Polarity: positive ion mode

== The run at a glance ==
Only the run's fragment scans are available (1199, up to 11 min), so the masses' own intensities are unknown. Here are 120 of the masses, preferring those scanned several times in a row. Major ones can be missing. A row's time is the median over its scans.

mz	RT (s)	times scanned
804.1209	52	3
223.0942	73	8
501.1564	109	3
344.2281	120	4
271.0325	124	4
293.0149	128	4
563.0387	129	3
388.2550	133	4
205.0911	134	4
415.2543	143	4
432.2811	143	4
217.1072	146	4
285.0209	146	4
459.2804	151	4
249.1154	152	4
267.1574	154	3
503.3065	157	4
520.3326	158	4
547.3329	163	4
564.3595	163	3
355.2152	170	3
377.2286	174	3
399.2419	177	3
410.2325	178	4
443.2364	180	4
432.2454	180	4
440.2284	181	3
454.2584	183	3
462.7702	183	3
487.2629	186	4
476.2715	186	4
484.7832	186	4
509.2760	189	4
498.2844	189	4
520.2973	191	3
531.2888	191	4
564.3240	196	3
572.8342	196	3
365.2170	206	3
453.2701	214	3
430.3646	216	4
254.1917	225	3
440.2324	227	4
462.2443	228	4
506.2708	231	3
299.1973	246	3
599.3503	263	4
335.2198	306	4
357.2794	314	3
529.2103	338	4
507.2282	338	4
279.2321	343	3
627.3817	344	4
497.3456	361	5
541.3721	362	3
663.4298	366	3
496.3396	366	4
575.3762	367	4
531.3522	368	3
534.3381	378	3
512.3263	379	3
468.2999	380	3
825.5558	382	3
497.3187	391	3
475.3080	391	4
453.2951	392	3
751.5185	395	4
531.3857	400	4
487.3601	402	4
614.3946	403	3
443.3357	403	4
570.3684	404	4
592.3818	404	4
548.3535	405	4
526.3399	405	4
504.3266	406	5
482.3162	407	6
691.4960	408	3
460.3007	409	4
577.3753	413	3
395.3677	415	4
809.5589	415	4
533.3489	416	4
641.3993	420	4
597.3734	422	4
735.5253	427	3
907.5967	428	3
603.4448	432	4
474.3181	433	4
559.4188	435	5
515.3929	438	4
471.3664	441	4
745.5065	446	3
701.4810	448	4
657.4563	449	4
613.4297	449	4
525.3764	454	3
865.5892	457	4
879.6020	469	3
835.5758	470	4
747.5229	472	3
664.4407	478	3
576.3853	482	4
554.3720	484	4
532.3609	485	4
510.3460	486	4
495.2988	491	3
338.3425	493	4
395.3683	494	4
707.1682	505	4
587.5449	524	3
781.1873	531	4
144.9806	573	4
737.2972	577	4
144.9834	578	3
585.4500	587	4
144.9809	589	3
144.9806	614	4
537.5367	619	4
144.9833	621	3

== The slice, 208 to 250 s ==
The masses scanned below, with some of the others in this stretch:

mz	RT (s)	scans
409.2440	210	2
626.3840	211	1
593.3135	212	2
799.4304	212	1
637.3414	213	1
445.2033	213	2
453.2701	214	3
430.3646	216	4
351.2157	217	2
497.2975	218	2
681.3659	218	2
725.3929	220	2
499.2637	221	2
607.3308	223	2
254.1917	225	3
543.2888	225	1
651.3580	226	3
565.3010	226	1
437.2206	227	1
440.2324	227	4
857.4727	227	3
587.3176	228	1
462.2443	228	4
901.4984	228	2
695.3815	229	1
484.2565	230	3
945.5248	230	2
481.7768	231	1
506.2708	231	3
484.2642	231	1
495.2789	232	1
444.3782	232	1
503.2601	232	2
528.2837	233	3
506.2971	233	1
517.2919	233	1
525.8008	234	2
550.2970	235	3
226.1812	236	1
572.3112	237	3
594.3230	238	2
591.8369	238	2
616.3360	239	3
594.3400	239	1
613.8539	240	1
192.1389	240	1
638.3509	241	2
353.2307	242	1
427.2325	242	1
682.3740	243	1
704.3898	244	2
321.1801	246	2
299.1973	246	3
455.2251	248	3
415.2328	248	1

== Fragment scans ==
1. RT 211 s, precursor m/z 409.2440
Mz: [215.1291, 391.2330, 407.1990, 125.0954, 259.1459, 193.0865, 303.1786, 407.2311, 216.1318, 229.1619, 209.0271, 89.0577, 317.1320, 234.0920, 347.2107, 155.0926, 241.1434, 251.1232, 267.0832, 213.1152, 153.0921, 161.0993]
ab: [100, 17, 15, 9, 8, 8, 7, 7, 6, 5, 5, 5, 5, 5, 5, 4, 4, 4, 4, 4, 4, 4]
Best ion formula, uncertain: C19H37O9+. This scan alone may not settle the call.

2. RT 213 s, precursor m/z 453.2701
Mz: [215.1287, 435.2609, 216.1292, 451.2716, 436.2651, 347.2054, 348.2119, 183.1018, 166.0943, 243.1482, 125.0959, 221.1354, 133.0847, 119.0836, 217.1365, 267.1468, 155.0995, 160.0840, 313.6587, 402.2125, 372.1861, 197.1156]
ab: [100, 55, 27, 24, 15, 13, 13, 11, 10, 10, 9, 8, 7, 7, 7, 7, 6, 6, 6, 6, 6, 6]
Best ion formula, uncertain: C21H41O10+. This scan alone may not settle the call.

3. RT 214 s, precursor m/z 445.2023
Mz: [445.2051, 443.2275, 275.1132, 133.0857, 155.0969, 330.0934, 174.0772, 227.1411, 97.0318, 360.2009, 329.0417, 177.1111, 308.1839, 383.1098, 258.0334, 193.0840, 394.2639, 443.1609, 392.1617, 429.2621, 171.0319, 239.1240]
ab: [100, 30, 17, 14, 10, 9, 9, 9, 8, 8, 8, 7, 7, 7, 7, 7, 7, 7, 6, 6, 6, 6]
Fragments with one fitting formula: 174.0772 C8H8N5+, 133.0857 C6H13O3+.

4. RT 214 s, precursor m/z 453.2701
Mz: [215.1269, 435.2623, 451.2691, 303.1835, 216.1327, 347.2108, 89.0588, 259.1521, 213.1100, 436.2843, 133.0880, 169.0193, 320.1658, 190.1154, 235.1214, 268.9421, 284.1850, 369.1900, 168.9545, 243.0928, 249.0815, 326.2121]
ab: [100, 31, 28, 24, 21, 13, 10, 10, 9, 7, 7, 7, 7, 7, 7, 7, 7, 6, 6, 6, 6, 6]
Best ion formula, uncertain: C21H41O10+. This scan alone may not settle the call.

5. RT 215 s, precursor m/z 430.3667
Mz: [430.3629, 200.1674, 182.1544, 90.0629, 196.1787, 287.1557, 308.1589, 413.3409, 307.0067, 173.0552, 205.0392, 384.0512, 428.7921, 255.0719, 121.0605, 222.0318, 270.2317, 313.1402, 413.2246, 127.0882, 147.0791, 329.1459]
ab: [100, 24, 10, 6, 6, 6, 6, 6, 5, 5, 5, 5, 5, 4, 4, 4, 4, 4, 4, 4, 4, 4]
Precursor loses NH3 to 413.3409. Fragments with one fitting formula: 173.0552 C6H9N2O4+.

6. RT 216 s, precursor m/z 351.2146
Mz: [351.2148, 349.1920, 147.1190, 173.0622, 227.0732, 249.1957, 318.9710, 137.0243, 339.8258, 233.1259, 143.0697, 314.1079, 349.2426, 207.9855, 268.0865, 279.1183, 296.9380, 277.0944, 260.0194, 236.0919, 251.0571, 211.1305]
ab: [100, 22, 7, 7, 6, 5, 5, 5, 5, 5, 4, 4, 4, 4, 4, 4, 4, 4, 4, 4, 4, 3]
Best ion formula, uncertain: C20H31O5+. This scan alone may not settle the call.

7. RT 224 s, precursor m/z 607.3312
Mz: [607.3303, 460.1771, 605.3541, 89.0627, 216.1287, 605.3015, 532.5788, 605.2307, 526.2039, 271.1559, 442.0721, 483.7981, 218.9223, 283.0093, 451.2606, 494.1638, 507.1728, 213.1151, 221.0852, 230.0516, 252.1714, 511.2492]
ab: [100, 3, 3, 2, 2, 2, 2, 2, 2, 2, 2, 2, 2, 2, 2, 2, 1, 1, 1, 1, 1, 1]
Best ion formula, uncertain: C27H52NaO13+. This ion alone may not settle the call.

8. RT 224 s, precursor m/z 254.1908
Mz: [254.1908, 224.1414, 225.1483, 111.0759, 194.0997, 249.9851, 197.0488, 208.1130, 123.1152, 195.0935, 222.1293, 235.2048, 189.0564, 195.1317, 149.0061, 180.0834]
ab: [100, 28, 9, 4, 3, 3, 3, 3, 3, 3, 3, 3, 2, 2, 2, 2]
Best ion formula, uncertain: C18H24N+. This scan alone may not settle the call.

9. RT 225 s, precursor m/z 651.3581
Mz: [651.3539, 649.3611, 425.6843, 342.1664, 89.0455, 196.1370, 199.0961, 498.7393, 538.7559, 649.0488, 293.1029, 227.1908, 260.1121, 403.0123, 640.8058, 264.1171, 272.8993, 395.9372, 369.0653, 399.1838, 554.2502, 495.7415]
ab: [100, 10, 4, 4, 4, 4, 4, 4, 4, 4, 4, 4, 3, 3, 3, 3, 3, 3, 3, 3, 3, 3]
Composition C29H56NaO14+; not identified further. This ion alone may not settle the call.

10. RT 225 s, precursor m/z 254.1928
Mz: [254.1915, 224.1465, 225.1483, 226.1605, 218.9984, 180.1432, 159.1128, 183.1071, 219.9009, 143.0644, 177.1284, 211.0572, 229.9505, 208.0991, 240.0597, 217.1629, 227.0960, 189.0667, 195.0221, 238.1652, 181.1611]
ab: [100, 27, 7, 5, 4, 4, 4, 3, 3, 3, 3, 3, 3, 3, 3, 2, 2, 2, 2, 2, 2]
Precursor loses C2H4 to 226.1605.

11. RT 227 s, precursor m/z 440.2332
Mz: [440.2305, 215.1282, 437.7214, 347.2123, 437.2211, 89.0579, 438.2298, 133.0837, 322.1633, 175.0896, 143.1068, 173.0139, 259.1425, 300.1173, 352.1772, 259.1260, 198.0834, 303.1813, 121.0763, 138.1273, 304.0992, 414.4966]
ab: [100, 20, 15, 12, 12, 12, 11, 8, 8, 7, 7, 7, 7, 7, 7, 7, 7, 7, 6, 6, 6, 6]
Fragments with one fitting formula: 143.1068 C8H15O2+, 138.1273 C9H16N+, 121.0763 C7H9N2+.

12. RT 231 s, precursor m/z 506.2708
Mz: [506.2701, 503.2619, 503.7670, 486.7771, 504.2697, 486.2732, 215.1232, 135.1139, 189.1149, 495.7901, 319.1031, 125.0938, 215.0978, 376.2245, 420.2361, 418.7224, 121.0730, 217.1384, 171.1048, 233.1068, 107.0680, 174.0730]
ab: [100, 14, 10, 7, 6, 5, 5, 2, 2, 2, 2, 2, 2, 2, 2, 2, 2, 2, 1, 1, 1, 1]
Best ion formula, uncertain: C25H41NNaO8+. This ion alone may not settle the call.

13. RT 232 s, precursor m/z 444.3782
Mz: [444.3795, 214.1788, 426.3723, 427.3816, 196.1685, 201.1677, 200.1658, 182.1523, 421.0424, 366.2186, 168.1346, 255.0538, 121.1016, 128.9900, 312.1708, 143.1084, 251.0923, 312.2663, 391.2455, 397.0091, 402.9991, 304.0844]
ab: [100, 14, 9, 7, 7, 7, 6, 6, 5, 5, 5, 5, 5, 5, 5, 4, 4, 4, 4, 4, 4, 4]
Fragments with one fitting formula: 121.1016 C9H13+.

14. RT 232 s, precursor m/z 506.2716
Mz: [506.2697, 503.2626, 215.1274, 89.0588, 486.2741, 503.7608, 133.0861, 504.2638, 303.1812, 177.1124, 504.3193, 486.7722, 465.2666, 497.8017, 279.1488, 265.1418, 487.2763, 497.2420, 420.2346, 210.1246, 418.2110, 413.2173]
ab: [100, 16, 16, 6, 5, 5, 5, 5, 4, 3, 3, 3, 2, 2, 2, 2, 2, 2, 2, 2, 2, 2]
Best ion formula, uncertain: C25H41NNaO8+. This ion alone may not settle the call.

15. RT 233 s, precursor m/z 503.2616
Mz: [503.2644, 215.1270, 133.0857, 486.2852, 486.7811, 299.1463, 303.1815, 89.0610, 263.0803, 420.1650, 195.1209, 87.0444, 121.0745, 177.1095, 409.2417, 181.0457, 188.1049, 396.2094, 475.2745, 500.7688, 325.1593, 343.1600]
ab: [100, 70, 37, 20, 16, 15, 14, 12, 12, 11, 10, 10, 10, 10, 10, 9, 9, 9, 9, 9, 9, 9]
Fragments with one fitting formula: 133.0857 C6H13O3+, 87.0444 C4H7O2+.

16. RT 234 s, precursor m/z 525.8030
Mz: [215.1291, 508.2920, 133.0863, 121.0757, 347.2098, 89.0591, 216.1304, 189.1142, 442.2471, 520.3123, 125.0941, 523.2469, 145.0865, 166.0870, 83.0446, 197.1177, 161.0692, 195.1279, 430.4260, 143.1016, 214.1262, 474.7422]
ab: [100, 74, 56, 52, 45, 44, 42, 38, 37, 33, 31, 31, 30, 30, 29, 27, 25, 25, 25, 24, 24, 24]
Fragments with one fitting formula: 133.0863 C6H13O3+, 121.0757 C7H9N2+, 89.0591 C4H9O2+.

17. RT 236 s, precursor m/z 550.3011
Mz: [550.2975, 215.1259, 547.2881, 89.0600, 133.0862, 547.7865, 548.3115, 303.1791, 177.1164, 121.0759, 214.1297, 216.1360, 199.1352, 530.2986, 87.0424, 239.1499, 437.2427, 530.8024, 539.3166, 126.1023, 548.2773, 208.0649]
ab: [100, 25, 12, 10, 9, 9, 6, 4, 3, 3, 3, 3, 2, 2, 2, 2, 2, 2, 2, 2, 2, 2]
Fragments with one fitting formula: 133.0862 C6H13O3+, 126.1023 C6H12N3+, 121.0759 C7H9N2+, 89.0600 C4H9O2+.

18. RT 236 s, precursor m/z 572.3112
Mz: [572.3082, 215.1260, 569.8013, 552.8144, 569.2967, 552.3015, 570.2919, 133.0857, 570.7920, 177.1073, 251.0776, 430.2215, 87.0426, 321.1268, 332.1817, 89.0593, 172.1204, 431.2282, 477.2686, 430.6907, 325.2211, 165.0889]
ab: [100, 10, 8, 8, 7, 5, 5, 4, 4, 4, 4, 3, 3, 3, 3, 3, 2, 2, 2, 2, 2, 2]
Fragments with one fitting formula: 133.0857 C6H13O3+, 89.0593 C4H9O2+.

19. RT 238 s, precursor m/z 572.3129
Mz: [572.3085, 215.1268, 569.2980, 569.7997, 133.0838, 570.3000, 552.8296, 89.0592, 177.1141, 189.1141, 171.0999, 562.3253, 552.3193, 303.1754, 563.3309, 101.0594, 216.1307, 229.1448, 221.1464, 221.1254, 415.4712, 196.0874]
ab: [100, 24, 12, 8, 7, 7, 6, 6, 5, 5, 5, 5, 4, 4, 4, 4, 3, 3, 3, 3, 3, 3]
Fragments with one fitting formula: 101.0594 C5H9O2+, 89.0592 C4H9O2+.

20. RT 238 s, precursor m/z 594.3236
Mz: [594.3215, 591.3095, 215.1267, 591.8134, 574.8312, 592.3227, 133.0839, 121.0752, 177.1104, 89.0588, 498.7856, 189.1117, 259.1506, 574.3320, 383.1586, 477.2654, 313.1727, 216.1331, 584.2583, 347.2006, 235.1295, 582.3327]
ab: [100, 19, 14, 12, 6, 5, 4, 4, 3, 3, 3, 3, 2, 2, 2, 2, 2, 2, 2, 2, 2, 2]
Best ion formula, uncertain: C24H49N3NaO12+. This ion alone may not settle the call.

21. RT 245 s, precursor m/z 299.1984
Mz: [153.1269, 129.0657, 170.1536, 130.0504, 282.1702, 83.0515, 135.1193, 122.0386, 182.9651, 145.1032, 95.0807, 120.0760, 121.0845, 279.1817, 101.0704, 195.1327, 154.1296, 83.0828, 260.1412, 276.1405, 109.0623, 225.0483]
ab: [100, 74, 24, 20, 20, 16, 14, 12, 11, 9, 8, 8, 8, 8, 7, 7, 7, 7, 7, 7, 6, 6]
Composition C18H28NaO2+; not identified further. This ion alone may not settle the call. Some main peaks are unassigned, so the spectrum may be mixed.

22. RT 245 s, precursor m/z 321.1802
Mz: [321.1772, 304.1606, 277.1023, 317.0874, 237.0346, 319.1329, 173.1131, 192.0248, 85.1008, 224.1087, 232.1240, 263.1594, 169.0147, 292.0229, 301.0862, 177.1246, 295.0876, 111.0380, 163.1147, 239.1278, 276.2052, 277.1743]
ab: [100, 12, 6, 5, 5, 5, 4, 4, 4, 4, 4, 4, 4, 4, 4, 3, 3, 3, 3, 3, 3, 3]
Fragments with one fitting formula: 85.1008 C6H13+.

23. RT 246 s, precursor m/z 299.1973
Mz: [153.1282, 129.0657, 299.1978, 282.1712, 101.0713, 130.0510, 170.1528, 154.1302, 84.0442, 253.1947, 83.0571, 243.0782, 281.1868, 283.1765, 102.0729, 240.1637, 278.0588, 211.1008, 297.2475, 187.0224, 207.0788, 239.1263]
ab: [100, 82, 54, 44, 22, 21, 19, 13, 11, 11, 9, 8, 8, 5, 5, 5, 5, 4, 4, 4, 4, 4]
Likely formula C15H26N2O4 ([M+H]+, ion C15H27N2O4+).

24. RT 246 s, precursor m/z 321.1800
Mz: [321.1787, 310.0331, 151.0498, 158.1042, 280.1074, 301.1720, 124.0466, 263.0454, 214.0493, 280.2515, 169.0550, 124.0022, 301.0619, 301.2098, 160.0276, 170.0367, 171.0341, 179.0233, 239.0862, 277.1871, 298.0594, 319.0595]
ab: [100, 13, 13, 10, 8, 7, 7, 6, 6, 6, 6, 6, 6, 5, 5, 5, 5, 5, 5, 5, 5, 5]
Elutes with scan 23, and together they fit one molecule, C15H26N2O4, as [M+H]+ there and [M+Na]+ here. So this ion is probably C15H26N2NaO4+.

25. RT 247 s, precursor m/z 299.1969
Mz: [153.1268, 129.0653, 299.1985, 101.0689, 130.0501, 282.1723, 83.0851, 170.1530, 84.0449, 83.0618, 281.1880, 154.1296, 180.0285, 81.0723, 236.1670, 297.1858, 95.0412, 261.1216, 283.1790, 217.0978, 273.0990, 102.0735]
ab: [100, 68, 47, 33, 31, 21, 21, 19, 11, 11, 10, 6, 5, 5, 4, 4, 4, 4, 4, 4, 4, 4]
Likely formula C15H26N2O4 ([M+H]+, ion C15H27N2O4+). Confidence 0.77. Likely class: Carboxylic acids and derivatives.
Peaks:
83.0851 = C6H11+
84.0449 = C4H6NO+
129.0653 = C5H9N2O2+
130.0501 = C5H8NO3+
153.1268 = C10H17O+
170.1530 = C10H20NO+
299.1985 = C15H27N2O4+ (precursor)

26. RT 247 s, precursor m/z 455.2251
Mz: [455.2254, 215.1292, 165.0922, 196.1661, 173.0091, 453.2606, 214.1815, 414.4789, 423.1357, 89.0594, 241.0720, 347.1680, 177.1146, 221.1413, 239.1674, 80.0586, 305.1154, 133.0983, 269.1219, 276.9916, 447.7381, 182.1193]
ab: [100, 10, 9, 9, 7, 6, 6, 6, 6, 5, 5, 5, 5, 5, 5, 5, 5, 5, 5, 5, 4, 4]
Best ion formula, uncertain: C21H36NaO9+. This scan alone may not settle the call.

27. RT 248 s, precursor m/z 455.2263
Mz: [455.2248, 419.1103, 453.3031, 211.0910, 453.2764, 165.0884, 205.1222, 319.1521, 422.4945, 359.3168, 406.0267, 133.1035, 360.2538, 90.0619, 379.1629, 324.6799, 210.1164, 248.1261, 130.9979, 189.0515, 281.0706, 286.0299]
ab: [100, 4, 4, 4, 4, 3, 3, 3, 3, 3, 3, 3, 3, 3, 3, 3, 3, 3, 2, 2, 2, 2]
Best ion formula, uncertain: C21H36NaO9+. This scan alone may not settle the call.

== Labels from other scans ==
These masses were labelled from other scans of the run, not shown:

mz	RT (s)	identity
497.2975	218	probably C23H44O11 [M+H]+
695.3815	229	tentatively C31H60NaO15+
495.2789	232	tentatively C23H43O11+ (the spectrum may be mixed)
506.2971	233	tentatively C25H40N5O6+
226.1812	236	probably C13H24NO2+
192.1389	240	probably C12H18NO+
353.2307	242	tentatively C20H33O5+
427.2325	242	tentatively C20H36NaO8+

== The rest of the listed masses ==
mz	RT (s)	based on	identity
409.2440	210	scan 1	tentatively C19H37O9+
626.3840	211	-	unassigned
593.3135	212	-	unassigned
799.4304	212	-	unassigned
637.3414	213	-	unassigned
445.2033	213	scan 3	unassigned
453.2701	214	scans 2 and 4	tentatively C21H41O10+
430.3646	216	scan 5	unassigned
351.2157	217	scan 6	tentatively C20H31O5+
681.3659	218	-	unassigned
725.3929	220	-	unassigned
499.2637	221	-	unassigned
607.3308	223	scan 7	tentatively C27H52NaO13+
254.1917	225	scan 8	tentatively C18H24N+
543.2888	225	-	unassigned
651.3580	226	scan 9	probably C29H56NaO14+
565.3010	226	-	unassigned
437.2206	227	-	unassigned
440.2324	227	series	likely an ethoxylated polymer, in a series with steps of C2H4O
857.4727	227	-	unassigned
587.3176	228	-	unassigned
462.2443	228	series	likely an ethoxylated polymer, in a series with steps of C2H4O
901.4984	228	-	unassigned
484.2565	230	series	likely an ethoxylated polymer, in a series with steps of C2H4O
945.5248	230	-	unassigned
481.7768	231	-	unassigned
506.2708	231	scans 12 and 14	tentatively C25H41NNaO8+, in a PEG-type series, so probably a contaminant
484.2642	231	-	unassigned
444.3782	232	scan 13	unassigned
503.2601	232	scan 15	unassigned
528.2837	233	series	likely an ethoxylated polymer, in a series with steps of C2H4O
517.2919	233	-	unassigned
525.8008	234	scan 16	unassigned
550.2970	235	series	likely an ethoxylated polymer, in a series with steps of C2H4O
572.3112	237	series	likely an ethoxylated polymer, in a series with steps of C2H4O
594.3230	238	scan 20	tentatively C24H49N3NaO12+
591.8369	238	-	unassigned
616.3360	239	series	likely an ethoxylated polymer, in a series with steps of C2H4O
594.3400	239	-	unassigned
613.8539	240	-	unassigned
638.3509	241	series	likely an ethoxylated polymer, in a series with steps of C2H4O
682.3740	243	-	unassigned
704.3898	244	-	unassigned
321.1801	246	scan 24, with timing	probably [M+Na]+ of the molecule that gives 299.1973 (C15H26N2O4)
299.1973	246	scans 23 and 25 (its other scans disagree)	probably C15H26N2O4 [M+H]+
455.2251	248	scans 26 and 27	tentatively C21H36NaO9+
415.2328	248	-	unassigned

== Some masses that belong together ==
- At 246 s, 2 masses probably come from one molecule, C15H26N2O4: 299.1973 [M+H]+ and 321.1801 [M+Na]+.